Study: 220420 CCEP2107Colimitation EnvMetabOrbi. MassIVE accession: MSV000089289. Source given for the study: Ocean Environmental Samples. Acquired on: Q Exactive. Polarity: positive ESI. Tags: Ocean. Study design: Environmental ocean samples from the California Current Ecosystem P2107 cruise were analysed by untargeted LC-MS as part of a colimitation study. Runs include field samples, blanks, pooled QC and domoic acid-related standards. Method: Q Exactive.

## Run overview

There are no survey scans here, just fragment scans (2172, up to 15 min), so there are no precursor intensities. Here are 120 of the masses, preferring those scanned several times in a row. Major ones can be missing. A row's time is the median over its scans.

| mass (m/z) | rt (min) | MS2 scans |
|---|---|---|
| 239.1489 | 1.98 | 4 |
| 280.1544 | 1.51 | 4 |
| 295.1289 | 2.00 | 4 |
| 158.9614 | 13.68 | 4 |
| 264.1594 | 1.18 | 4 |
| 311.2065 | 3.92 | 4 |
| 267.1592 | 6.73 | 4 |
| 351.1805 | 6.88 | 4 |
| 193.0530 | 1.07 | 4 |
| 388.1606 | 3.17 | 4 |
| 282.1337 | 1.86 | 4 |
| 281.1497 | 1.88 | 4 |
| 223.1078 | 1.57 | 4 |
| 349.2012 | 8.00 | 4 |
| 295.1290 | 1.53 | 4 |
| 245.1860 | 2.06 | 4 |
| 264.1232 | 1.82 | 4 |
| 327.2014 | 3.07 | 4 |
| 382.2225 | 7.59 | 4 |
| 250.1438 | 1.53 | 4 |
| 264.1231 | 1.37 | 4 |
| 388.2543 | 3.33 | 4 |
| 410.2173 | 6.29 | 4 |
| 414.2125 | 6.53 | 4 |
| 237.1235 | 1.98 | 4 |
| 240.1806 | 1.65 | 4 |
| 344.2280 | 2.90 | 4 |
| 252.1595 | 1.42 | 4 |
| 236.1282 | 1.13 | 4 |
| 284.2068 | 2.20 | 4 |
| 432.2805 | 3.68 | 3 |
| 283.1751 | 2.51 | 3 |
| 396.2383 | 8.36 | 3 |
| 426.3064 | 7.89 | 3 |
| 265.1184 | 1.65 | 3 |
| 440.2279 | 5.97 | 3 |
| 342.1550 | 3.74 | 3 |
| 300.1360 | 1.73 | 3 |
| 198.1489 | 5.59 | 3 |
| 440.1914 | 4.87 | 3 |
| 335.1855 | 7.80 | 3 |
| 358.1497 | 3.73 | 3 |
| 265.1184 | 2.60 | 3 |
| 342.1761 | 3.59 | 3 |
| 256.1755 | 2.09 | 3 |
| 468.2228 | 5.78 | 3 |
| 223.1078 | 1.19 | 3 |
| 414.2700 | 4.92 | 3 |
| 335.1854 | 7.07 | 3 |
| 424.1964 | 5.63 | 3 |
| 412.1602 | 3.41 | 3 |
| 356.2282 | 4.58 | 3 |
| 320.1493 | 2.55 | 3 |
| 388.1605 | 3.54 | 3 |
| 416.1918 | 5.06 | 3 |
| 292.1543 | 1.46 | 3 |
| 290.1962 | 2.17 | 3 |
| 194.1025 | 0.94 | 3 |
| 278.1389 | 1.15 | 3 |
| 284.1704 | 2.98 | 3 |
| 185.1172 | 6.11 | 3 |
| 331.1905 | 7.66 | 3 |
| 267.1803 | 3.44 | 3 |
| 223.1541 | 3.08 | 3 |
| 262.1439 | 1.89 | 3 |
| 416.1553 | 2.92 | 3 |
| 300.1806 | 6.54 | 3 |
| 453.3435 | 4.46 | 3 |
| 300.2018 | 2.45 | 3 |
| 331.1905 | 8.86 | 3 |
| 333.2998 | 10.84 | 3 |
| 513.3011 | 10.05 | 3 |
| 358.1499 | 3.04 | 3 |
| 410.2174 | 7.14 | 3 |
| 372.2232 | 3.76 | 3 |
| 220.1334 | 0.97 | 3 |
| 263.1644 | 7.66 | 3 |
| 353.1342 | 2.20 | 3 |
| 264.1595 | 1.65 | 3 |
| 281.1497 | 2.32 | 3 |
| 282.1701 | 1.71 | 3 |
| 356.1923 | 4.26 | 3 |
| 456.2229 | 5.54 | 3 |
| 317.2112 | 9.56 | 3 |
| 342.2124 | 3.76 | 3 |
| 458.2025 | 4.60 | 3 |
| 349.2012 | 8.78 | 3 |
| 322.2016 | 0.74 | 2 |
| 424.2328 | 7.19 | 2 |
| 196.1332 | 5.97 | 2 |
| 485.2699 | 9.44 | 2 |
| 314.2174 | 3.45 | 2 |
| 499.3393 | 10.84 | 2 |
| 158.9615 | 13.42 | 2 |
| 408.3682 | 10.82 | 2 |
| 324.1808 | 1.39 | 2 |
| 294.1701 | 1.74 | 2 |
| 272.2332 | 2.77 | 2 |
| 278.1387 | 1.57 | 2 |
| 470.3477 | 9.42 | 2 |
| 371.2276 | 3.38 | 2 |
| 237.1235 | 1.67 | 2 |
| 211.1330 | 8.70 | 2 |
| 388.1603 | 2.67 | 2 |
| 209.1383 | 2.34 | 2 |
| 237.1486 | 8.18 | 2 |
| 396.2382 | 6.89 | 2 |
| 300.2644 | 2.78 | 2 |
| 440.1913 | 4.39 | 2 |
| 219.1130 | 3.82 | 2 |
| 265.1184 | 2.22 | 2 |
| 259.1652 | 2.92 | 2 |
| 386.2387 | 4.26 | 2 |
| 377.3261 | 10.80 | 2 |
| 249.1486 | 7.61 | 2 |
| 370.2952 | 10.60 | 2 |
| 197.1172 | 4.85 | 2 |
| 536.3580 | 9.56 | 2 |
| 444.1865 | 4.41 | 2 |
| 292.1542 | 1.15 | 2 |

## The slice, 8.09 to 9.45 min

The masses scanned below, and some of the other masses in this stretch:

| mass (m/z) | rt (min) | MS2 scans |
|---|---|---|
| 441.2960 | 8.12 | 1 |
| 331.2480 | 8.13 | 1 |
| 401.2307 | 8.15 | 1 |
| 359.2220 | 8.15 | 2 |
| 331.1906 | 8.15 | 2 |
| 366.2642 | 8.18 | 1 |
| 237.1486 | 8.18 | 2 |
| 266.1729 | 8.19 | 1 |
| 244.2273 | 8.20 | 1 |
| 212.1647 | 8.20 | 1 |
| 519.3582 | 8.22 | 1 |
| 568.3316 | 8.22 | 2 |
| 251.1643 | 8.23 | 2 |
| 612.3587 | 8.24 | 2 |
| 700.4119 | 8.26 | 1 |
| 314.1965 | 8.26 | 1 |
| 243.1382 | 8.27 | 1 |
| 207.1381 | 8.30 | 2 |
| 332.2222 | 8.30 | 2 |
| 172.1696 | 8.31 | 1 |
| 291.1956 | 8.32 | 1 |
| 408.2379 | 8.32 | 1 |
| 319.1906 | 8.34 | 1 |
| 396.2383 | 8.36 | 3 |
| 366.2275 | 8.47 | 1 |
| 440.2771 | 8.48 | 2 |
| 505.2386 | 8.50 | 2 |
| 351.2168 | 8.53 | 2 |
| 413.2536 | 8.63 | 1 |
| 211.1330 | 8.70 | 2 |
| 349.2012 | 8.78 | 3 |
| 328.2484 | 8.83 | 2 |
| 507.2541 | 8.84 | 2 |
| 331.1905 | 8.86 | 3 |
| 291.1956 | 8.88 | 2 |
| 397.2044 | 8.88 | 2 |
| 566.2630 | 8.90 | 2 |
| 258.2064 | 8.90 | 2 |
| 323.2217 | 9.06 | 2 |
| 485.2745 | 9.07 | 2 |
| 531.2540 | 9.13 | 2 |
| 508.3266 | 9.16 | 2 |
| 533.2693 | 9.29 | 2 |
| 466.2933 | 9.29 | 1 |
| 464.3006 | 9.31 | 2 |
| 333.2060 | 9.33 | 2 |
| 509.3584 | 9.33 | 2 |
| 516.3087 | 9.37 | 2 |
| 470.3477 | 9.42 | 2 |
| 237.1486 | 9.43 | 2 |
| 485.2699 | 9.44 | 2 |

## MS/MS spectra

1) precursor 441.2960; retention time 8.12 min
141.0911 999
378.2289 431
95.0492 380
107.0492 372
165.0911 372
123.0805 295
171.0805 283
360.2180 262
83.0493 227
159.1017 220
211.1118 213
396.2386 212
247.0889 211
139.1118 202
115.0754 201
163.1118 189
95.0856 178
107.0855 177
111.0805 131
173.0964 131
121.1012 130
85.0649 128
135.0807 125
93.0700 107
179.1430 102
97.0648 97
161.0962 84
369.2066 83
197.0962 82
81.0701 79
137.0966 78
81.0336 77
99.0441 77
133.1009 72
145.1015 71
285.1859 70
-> Neutral losses: C2H7N to 396.2386. Formula candidates: C23H41N2O6+ 0.72. If C23H41N2O6+: fragment formulas: 396.2386 C21H34NO6+, 378.2289 C21H32NO5+, 360.2180 C21H30NO4+, 211.1118 C15H15O+, 197.0962 C14H13O+, 179.1430 C12H19O+, 173.0964 C12H13O+, 171.0805 C12H11O+, 165.0911 C10H13O2+, 163.1118 C11H15O+, 161.0962 C11H13O+, 159.1017 C8H15O3+, 145.1015 C11H13+, 141.0911 C8H13O2+, 139.1118 C9H15O+, 137.0966 C9H13O+, 135.0807 C9H11O+, 133.1009 C10H13+, 123.0805 C8H11O+, 115.0754 C6H11O2+, 111.0805 C7H11O+, 107.0855 C8H11+, 107.0492 C7H7O+, 99.0441 C5H7O2+, 97.0648 C6H9O+, 95.0856 C7H11+, 95.0492 C6H7O+, 93.0700 C7H9+, 85.0649 C5H9O+, 83.0493 C5H7O+, 81.0701 C6H9+, 81.0336 C5H5O+.

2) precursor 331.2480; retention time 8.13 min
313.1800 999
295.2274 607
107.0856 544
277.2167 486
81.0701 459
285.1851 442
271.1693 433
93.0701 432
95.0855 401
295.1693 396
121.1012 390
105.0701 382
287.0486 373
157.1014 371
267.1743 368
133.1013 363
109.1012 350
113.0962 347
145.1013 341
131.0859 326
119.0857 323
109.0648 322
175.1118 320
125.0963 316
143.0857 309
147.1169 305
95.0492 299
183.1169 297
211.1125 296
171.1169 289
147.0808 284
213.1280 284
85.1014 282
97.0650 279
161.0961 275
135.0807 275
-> C18H35O5+; most likely C18H34O5 as [M+H]+. No structure assigned. A better scan would help confirm this.
Peaks:
- 81.0701 C6H9+
- 85.1014 C6H13+
- 93.0701 C7H9+
- 95.0492 C6H7O+
- 95.0855 C7H11+
- 97.0650 C6H9O+
- 105.0701 C8H9+
- 107.0856 C8H11+
- 109.0648 C7H9O+
- 109.1012 C8H13+
- 113.0962 C7H13O+
- 119.0857 C9H11+
- 125.0963 C8H13O+
- 131.0859 C10H11+
- 133.1013 C10H13+
- 135.0807 C9H11O+
- 143.0857 C11H11+
- 145.1013 C11H13+
- 147.0808 C10H11O+
- 147.1169 C11H15+
- 157.1014 C12H13+
- 161.0961 C11H13O+
- 171.1169 C13H15+
- 175.1118 C12H15O+
- 277.2167 C18H29O2+ loss of 3 H2O
- 295.2274 C18H31O3+ loss of 2 H2O

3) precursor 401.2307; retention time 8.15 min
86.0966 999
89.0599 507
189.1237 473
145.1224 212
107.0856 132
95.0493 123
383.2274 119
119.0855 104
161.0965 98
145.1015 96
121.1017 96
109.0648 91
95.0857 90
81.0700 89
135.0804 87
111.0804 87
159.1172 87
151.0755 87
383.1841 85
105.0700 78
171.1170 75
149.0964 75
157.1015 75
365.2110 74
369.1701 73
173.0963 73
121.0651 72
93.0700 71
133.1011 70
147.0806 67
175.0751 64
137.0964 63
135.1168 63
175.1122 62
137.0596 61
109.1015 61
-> Small ions: 171.1170 C13H15+, 159.1172 C12H15+, 157.1015 C12H13+, 151.0755 C9H11O2+, 149.0964 C10H13O+, 145.1224 C8H17O2+, 145.1015 C11H13+, 137.0964 C9H13O+, 135.1168 C10H15+, 135.0804 C9H11O+, 133.1011 C10H13+, 121.0651 C8H9O+, 119.0855 C9H11+, 111.0804 C7H11O+, 109.1015 C8H13+, 109.0648 C7H9O+, 107.0856 C8H11+, 105.0700 C8H9+, 95.0857 C7H11+, 95.0493 C6H7O+, 93.0700 C7H9+, 89.0599 C4H9O2+, 86.0966 C5H12N+, 81.0700 C6H9+. Commonly read as 89.0599 (polyethylene glycol unit), 86.0966 (leucine or isoleucine immonium), though other structures fit.

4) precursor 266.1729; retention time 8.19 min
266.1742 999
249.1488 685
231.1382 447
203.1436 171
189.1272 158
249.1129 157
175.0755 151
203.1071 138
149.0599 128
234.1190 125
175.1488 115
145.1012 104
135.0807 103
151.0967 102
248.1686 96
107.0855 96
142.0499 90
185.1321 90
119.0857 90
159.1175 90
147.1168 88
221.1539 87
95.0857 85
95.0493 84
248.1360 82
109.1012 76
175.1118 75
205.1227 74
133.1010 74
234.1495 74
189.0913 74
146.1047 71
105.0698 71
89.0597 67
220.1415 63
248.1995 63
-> Composition C13H25NNaO3+; not identified further. This ion alone may not settle the call.

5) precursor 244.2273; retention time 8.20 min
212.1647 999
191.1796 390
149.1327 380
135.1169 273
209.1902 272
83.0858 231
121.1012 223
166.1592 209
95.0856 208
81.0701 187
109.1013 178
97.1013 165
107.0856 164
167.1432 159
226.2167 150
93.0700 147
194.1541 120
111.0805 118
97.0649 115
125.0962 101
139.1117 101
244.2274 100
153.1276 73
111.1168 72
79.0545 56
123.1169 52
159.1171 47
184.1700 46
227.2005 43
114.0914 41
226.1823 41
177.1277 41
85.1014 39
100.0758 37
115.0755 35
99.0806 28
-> Composition C14H30NO2+; not identified further.
Peaks:
- 79.0545 C6H7+
- 81.0701 C6H9+
- 83.0858 C6H11+ loss of C8H19NO2
- 93.0700 C7H9+
- 95.0856 C7H11+
- 97.0649 C6H9O+
- 97.1013 C7H13+ loss of C7H17NO2
- 107.0856 C8H11+
- 109.1013 C8H13+
- 111.0805 C7H11O+
- 111.1168 C8H15+ loss of C6H15NO2
- 114.0914 C6H12NO+ loss of C8H18O
- 123.1169 C9H15+
- 125.0962 C8H13O+
- 149.1327 C11H17+
- 166.1592 C11H20N+
- 167.1432 C11H19O+
- 184.1700 C11H22NO+ loss of C3H8O
- 191.1796 C14H23+ loss of 2 H2O + NH3
- 209.1902 C14H25O+ loss of H2O + NH3
- 226.2167 C14H28NO+ loss of H2O
- 227.2005 C14H27O2+ loss of NH3
- 244.2274 precursor

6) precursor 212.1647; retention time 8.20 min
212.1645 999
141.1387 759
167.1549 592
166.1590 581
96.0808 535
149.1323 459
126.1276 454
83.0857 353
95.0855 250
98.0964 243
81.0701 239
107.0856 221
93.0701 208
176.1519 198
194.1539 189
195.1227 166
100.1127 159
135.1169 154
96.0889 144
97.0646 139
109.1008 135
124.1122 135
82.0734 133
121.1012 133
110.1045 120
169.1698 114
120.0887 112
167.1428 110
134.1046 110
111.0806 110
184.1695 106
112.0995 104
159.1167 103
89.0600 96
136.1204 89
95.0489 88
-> Composition C12H22NO2+; not identified further.
Peaks:
- 81.0701 C6H9+ loss of C6H13NO2
- 83.0857 C6H11+ loss of C6H11NO2
- 93.0701 C7H9+ loss of C5H13NO2
- 95.0489 C6H7O+ loss of C6H15NO
- 95.0855 C7H11+ loss of C5H11NO2
- 96.0808 C6H10N+ loss of C6H12O2
- 97.0646 C6H9O+ loss of C6H13NO
- 98.0964 C6H12N+ loss of C6H10O2
- 100.1127 C6H14N+ loss of C6H8O2
- 107.0856 C8H11+ loss of C4H11NO2
- 109.1008 C8H13+ loss of C4H9NO2
- 111.0806 C7H11O+ loss of C5H11NO
- 124.1122 C8H14N+ loss of C4H8O2
- 126.1276 C8H16N+ loss of C4H6O2
- 135.1169 C10H15+ loss of C2H7NO2
- 149.1323 C11H17+ loss of CH5NO2
- 159.1167 C12H15+ loss of 2 H2O + NH3
- 166.1590 C11H20N+ loss of CH2O2
- 167.1428 C11H19O+ loss of CH3NO
- 184.1695 C11H22NO+ loss of CO
- 194.1539 C12H20NO+ loss of H2O
- 212.1645 precursor

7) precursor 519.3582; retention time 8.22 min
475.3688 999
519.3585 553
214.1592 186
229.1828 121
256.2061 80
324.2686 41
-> C33H47N2O3+; most likely C33H46N2O3 as [M+H]+. No structure assigned.
Peaks:
- 214.1592 C15H20N+
- 229.1828 C16H23N+•
- 256.2061 C18H26N+
- 324.2686 C23H34N+ loss of C10H13NO3
- 475.3688 C32H47N2O+ loss of CO2
- 519.3585 precursor

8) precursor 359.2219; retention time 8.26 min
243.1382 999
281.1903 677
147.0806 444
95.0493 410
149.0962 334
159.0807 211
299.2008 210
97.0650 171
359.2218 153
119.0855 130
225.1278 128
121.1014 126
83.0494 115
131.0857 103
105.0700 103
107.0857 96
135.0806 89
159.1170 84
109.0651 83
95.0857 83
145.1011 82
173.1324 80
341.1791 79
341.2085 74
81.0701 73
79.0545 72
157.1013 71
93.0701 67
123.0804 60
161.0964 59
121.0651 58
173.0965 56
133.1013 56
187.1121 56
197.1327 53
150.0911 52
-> Composition C22H31O4+; not identified further.
Peaks:
- 79.0545 C6H7+
- 81.0701 C6H9+
- 83.0494 C5H7O+
- 93.0701 C7H9+
- 95.0493 C6H7O+
- 95.0857 C7H11+
- 97.0650 C6H9O+
- 105.0700 C8H9+
- 107.0857 C8H11+
- 109.0651 C7H9O+
- 119.0855 C9H11+
- 121.0651 C8H9O+
- 123.0804 C8H11O+
- 131.0857 C10H11+
- 133.1013 C10H13+
- 135.0806 C9H11O+
- 145.1011 C11H13+
- 147.0806 C10H11O+
- 149.0962 C10H13O+
- 157.1013 C12H13+
- 159.0807 C11H11O+
- 159.1170 C12H15+
- 161.0964 C11H13O+ loss of C11H18O3
- 173.0965 C12H13O+ loss of C10H18O3
- 173.1324 C13H17+ loss of C9H14O4
- 187.1121 C13H15O+ loss of C9H16O3
- 197.1327 C15H17+ loss of C7H14O4
- 225.1278 C16H17O+ loss of C6H14O3
- 243.1382 C16H19O2+ loss of C6H12O2
- 281.1903 C20H25O+ loss of C2H6O3
- 299.2008 C20H27O2+ loss of C2H4O2
- 359.2218 precursor

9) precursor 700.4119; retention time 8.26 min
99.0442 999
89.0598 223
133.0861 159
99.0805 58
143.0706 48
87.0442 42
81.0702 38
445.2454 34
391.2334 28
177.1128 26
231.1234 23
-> C32H62NO15+; most likely C32H58O15 as [M+NH4]+. No structure assigned. Class: Carboxylic acids and derivatives.
Peaks:
- 87.0442 C4H7O2+
- 89.0598 C4H9O2+
- 99.0442 C5H7O2+
- 99.0805 C6H11O+
- 133.0861 C6H13O3+
- 143.0706 C7H11O3+

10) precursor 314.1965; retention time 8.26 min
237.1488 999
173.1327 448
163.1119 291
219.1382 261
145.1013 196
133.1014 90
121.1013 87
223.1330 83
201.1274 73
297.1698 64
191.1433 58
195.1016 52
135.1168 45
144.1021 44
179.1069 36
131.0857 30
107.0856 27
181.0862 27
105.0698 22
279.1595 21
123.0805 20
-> Composition C16H28NO5+; not identified further.
Peaks:
- 133.1014 C10H13+ loss of C6H15NO5
- 135.1168 C10H15+ loss of C6H13NO5
- 145.1013 C11H13+
- 163.1119 C11H15O+ loss of C5H13NO4
- 173.1327 C13H17+
- 191.1433 C13H19O+ loss of C3H9NO4
- 195.1016 C11H15O3+ loss of C5H13NO2
- 201.1274 C14H17O+
- 219.1382 C14H19O2+
- 223.1330 C13H19O3+ loss of C3H9NO2
- 237.1488 C14H21O3+ loss of C2H7NO2
- 297.1698 C16H25O5+ loss of NH3

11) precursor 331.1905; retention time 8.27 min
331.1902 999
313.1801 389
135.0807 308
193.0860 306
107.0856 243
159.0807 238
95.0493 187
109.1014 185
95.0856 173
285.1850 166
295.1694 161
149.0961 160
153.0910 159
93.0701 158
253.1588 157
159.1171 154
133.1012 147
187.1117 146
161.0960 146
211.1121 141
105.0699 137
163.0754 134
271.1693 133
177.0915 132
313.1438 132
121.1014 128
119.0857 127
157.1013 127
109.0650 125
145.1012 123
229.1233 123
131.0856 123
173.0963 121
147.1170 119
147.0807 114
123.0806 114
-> Composition C20H27O4+; not identified further.
Peaks:
- 93.0701 C7H9+
- 95.0493 C6H7O+
- 95.0856 C7H11+
- 105.0699 C8H9+
- 107.0856 C8H11+
- 109.0650 C7H9O+
- 109.1014 C8H13+
- 119.0857 C9H11+
- 123.0806 C8H11O+
- 131.0856 C10H11+
- 133.1012 C10H13+ loss of C10H14O4
- 135.0807 C9H11O+ loss of C11H16O3
- 145.1012 C11H13+ loss of C9H14O4
- 147.0807 C10H11O+ loss of C10H16O3
- 147.1170 C11H15+ loss of C9H12O4
- 149.0961 C10H13O+ loss of C10H14O3
- 153.0910 C9H13O2+ loss of C11H14O2
- 157.1013 C12H13+ loss of C8H14O4
- 159.0807 C11H11O+ loss of C9H16O3
- 159.1171 C12H15+ loss of C8H12O4
- 161.0960 C11H13O+ loss of C9H14O3
- 163.0754 C10H11O2+ loss of C10H16O2
- 173.0963 C12H13O+ loss of C8H14O3
- 177.0915 C11H13O2+ loss of C9H14O2
- 187.1117 C13H15O+ loss of C7H12O3
- 193.0860 C11H13O3+ loss of C9H14O
- 211.1121 C15H15O+ loss of C5H12O3
- 229.1233 C15H17O2+ loss of C5H10O2
- 253.1588 C18H21O+ loss of C2H6O3
- 271.1693 C18H23O2+ loss of C2H4O2
- 285.1850 C19H25O2+ loss of CH2O2
- 295.1694 C20H23O2+ loss of 2 H2O
- 313.1801 C20H25O3+ loss of H2O
- 331.1902 precursor

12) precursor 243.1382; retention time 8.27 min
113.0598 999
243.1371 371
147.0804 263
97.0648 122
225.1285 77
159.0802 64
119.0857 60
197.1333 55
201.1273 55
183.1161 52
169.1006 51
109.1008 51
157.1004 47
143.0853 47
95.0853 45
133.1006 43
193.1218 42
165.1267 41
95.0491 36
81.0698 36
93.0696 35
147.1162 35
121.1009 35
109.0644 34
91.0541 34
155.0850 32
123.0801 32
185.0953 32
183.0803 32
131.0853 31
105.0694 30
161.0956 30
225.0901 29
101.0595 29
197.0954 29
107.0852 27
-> Composition C16H19O2+; not identified further.
Peaks:
- 95.0853 C7H11+ loss of C9H8O2
- 97.0648 C6H9O+ loss of C10H10O
- 109.1008 C8H13+ loss of C8H6O2
- 113.0598 C6H9O2+ loss of C10H10
- 119.0857 C9H11+ loss of C7H8O2
- 133.1006 C10H13+ loss of C6H6O2
- 143.0853 C11H11+ loss of C5H8O2
- 147.0804 C10H11O+ loss of C6H8O
- 157.1004 C12H13+ loss of C4H6O2
- 159.0802 C11H11O+ loss of C5H8O
- 169.1006 C13H13+ loss of C3H6O2
- 183.1161 C14H15+ loss of C2H4O2
- 193.1218 C12H17O2+ loss of C4H2
- 197.1333 C15H17+ loss of CH2O2
- 201.1273 C14H17O+ loss of C2H2O
- 225.1285 C16H17O+ loss of H2O
- 243.1371 precursor

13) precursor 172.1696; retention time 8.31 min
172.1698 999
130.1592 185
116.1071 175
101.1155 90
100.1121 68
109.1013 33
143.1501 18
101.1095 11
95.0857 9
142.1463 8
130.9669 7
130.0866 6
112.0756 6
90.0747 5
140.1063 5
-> C10H22NO+; most likely C10H21NO as [M+H]+. No structure assigned.
Candidates for C10H21NO [M+H]+, with the chance of each:
- 0.12 N,N-Dibutylacetamide, CCCCN(CCCC)C(C)=O
- 0.88 something else
Peaks:
- 95.0857 C7H11+
- 100.1121 C6H14N+ loss of C4H8O
- 109.1013 C8H13+
- 116.1071 C6H14NO+ loss of C4H8
- 130.1592 C8H20N+ loss of C2H2O
- 172.1698 precursor

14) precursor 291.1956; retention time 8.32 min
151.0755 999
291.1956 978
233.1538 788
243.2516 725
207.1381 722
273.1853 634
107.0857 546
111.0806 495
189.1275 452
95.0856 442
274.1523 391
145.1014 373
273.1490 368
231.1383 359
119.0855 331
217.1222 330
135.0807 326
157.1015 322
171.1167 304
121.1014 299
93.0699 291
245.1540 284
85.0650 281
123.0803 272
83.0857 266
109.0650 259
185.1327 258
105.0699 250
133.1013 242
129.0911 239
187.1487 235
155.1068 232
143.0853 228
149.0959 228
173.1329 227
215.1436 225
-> Composition C18H27O3+; not identified further.
Peaks:
- 83.0857 C6H11+
- 85.0650 C5H9O+
- 93.0699 C7H9+ loss of C11H18O3
- 95.0856 C7H11+ loss of C11H16O3
- 105.0699 C8H9+ loss of C10H18O3
- 107.0857 C8H11+ loss of C10H16O3
- 109.0650 C7H9O+ loss of C11H18O2
- 111.0806 C7H11O+ loss of C11H16O2
- 119.0855 C9H11+ loss of C9H16O3
- 123.0803 C8H11O+ loss of C10H16O2
- 129.0911 C7H13O2+ loss of C11H14O
- 133.1013 C10H13+ loss of C8H14O3
- 135.0807 C9H11O+ loss of C9H16O2
- 143.0853 C11H11+ loss of C7H16O3
- 145.1014 C11H13+ loss of C7H14O3
- 149.0959 C10H13O+ loss of C8H14O2
- 151.0755 C9H11O2+ loss of C9H16O
- 155.1068 C9H15O2+ loss of C9H12O
- 157.1015 C12H13+ loss of C6H14O3
- 171.1167 C13H15+ loss of C5H12O3
- 173.1329 C13H17+ loss of C5H10O3
- 185.1327 C14H17+ loss of C4H10O3
- 187.1487 C14H19+ loss of C4H8O3
- 189.1275 C13H17O+ loss of C5H10O2
- 207.1381 C13H19O2+ loss of C5H8O
- 215.1436 C15H19O+ loss of C3H8O2
- 217.1222 C14H17O2+ loss of C4H10O
- 231.1383 C15H19O2+ loss of C3H8O
- 233.1538 C15H21O2+ loss of C3H6O
- 245.1540 C16H21O2+ loss of C2H6O
- 273.1853 C18H25O2+ loss of H2O
- 291.1956 precursor

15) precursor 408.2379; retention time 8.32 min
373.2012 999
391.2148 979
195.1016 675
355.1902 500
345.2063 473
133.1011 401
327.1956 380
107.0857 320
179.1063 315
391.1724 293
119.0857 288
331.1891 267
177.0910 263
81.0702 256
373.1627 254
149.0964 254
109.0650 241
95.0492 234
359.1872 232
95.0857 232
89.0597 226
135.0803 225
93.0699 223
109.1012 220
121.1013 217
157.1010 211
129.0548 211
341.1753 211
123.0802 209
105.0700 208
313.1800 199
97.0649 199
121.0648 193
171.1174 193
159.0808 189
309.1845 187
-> C22H34NO6+; most likely C22H30O6 as [M+NH4]+. No structure assigned.
Peaks:
- 81.0702 C6H9+
- 93.0699 C7H9+
- 95.0492 C6H7O+
- 95.0857 C7H11+
- 97.0649 C6H9O+
- 105.0700 C8H9+
- 107.0857 C8H11+
- 109.0650 C7H9O+
- 109.1012 C8H13+
- 119.0857 C9H11+
- 121.0648 C8H9O+
- 123.0802 C8H11O+
- 129.0548 C6H9O3+
- 133.1011 C10H13+
- 135.0803 C9H11O+
- 149.0964 C10H13O+
- 157.1010 C12H13+
- 159.0808 C11H11O+
- 171.1174 C13H15+
- 177.0910 C11H13O2+
- 179.1063 C11H15O2+
- 195.1016 C11H15O3+
- 309.1845 C21H25O2+
- 313.1800 C20H25O3+
- 327.1956 C21H27O3+
- 341.1753 C21H25O4+
- 345.2063 C21H29O4+ loss of CH5NO2
- 355.1902 C22H27O4+ loss of 2 H2O + NH3
- 373.2012 C22H29O5+ loss of H2O + NH3

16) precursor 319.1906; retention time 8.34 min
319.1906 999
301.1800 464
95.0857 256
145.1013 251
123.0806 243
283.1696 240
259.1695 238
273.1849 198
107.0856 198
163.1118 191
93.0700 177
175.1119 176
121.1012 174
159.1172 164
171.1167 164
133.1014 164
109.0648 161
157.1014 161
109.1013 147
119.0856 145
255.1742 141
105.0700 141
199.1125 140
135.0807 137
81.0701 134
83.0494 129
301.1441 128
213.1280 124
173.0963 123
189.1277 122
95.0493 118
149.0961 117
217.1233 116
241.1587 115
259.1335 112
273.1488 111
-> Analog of parthenolide (C=C1C(=O)OC2C1CCC(C)=CCCC1(C)OC21); mass difference +70.0419, +C4H6O. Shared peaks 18, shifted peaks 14. That gives C19H26O4 ([M+H]+). The formula is firmer than the structure.
Peaks:
- 81.0701 C6H9+
- 93.0700 C7H9+
- 95.0857 C7H11+
- 105.0700 C8H9+
- 107.0856 C8H11+
- 109.0648 C7H9O+
- 109.1013 C8H13+
- 119.0856 C9H11+
- 123.0806 C8H11O+ loss of C11H16O3
- 133.1014 C10H13+ loss of C9H14O4
- 145.1013 C11H13+ loss of C8H14O4
- 149.0961 C10H13O+ loss of C9H14O3
- 157.1014 C12H13+ loss of C7H14O4
- 159.1172 C12H15+ loss of C7H12O4
- 163.1118 C11H15O+ loss of C8H12O3
- 171.1167 C13H15+ loss of C6H12O4
- 173.0963 C12H13O+ loss of C7H14O3
- 175.1119 C12H15O+ loss of C7H12O3
- 189.1277 C13H17O+ loss of C6H10O3
- 199.1125 C14H15O+ loss of C5H12O3
- 213.1280 C15H17O+ loss of C4H10O3
- 217.1233 C14H17O2+ loss of C5H10O2
- 241.1587 C17H21O+ loss of C2H6O3
- 255.1742 C18H23O+ loss of CH2O2 + H2O
- 259.1335 C16H19O3+ loss of C3H8O
- 259.1695 C17H23O2+ loss of C2H4O2
- 273.1488 C17H21O3+ loss of C2H6O
- 273.1849 C18H25O2+ loss of CH2O2
- 283.1696 C19H23O2+ loss of 2 H2O
- 301.1800 C19H25O3+ loss of H2O
- 319.1906 precursor

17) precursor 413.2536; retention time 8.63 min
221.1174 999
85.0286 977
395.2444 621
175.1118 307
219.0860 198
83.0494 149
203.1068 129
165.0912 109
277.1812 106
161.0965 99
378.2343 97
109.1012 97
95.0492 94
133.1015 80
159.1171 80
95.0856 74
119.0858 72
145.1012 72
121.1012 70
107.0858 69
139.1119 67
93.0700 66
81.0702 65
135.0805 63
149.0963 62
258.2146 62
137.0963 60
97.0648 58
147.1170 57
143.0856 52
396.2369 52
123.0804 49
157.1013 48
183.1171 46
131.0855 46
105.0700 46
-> C22H37O7+; most likely C22H36O7 as [M+H]+. No structure assigned.
Peaks:
- 81.0702 C6H9+
- 83.0494 C5H7O+
- 85.0286 C4H5O2+
- 93.0700 C7H9+
- 95.0492 C6H7O+
- 95.0856 C7H11+
- 97.0648 C6H9O+
- 105.0700 C8H9+
- 107.0858 C8H11+
- 109.1012 C8H13+
- 119.0858 C9H11+
- 123.0804 C8H11O+
- 131.0855 C10H11+
- 133.1015 C10H13+
- 135.0805 C9H11O+
- 137.0963 C9H13O+
- 139.1119 C9H15O+
- 143.0856 C11H11+
- 145.1012 C11H13+
- 147.1170 C11H15+
- 149.0963 C10H13O+
- 157.1013 C12H13+
- 159.1171 C12H15+
- 161.0965 C11H13O+
- 165.0912 C10H13O2+
- 175.1118 C12H15O+
- 183.1171 C14H15+
- 203.1068 C13H15O2+
- 219.0860 C9H15O6+ loss of C13H22O
- 221.1174 C13H17O3+ loss of C9H20O4

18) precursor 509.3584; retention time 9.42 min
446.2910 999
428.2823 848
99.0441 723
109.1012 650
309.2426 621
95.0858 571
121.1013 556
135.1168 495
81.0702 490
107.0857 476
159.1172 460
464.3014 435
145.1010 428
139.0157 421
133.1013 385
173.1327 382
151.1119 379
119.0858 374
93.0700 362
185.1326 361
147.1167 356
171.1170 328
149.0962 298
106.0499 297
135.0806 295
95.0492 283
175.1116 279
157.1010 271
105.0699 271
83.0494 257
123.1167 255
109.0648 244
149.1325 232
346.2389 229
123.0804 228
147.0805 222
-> Tentative composition C28H49N2O6+. This ion alone may not settle the call.
Peaks:
- 81.0702 C6H9+
- 83.0494 C5H7O+
- 93.0700 C7H9+
- 95.0492 C6H7O+
- 95.0858 C7H11+
- 99.0441 C5H7O2+
- 105.0699 C8H9+
- 106.0499 C3H8NO3+
- 107.0857 C8H11+
- 109.0648 C7H9O+
- 109.1012 C8H13+
- 119.0858 C9H11+
- 123.0804 C8H11O+
- 123.1167 C9H15+
- 133.1013 C10H13+
- 135.0806 C9H11O+
- 135.1168 C10H15+
- 145.1010 C11H13+
- 147.0805 C10H11O+
- 147.1167 C11H15+
- 149.0962 C10H13O+
- 149.1325 C11H17+
- 151.1119 C10H15O+
- 157.1010 C12H13+
- 159.1172 C12H15+
- 171.1170 C13H15+
- 173.1327 C13H17+
- 175.1116 C12H15O+
- 185.1326 C14H17+
- 309.2426 C19H33O3+
- 346.2389 C21H32NO3+ loss of C7H17NO3
- 446.2910 C26H40NO5+
- 464.3014 C26H42NO6+ loss of C2H7N

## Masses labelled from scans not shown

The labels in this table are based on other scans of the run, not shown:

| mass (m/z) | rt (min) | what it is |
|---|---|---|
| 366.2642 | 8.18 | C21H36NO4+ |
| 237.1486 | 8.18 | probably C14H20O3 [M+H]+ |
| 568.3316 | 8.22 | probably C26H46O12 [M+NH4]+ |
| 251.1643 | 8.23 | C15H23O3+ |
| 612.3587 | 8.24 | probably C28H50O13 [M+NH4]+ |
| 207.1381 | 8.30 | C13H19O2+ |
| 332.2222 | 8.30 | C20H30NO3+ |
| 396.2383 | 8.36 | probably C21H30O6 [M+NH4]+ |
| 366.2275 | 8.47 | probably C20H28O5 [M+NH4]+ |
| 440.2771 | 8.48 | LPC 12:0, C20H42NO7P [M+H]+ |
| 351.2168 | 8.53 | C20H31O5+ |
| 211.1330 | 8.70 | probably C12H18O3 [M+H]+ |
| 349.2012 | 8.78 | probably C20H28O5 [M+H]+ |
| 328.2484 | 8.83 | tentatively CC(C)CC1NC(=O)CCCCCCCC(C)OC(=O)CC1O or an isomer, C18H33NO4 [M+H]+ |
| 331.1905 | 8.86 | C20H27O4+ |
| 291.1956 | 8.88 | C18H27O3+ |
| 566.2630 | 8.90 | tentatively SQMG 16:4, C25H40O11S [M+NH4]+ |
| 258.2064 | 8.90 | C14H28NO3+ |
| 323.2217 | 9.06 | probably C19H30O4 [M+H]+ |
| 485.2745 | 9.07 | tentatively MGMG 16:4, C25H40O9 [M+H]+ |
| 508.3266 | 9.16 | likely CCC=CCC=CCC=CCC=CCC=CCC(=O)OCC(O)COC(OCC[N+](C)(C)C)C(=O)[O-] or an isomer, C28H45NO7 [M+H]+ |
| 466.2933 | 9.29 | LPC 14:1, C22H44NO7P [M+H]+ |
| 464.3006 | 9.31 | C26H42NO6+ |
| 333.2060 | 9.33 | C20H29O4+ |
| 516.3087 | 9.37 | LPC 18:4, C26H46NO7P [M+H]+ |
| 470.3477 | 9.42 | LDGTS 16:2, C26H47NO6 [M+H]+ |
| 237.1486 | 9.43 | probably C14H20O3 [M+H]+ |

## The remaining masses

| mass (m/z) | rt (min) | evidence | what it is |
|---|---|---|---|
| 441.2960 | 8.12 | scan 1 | unassigned |
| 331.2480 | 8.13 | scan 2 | probably C18H34O5 [M+H]+ |
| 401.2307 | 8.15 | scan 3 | unassigned |
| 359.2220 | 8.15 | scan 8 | C22H31O4+ |
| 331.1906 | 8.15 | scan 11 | C20H27O4+ |
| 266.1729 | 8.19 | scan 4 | probably C13H25NNaO3+ |
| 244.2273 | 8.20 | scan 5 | C14H30NO2+ |
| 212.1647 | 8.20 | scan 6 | C12H22NO2+ |
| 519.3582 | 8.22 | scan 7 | probably C33H46N2O3 [M+H]+ |
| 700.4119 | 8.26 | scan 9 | probably C32H58O15 [M+NH4]+ |
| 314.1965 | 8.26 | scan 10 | C16H28NO5+ |
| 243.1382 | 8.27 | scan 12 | C16H19O2+ |
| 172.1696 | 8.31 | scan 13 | probably C10H21NO [M+H]+ |
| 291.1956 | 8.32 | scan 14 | C18H27O3+ |
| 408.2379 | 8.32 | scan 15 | probably C22H30O6 [M+NH4]+ |
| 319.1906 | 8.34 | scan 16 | probably C19H26O4 [M+H]+ |
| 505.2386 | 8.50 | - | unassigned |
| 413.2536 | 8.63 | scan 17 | probably C22H36O7 [M+H]+ |
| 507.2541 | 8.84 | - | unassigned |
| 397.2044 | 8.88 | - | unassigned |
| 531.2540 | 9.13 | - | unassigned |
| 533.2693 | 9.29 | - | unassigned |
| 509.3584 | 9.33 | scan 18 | tentatively C28H49N2O6+ |
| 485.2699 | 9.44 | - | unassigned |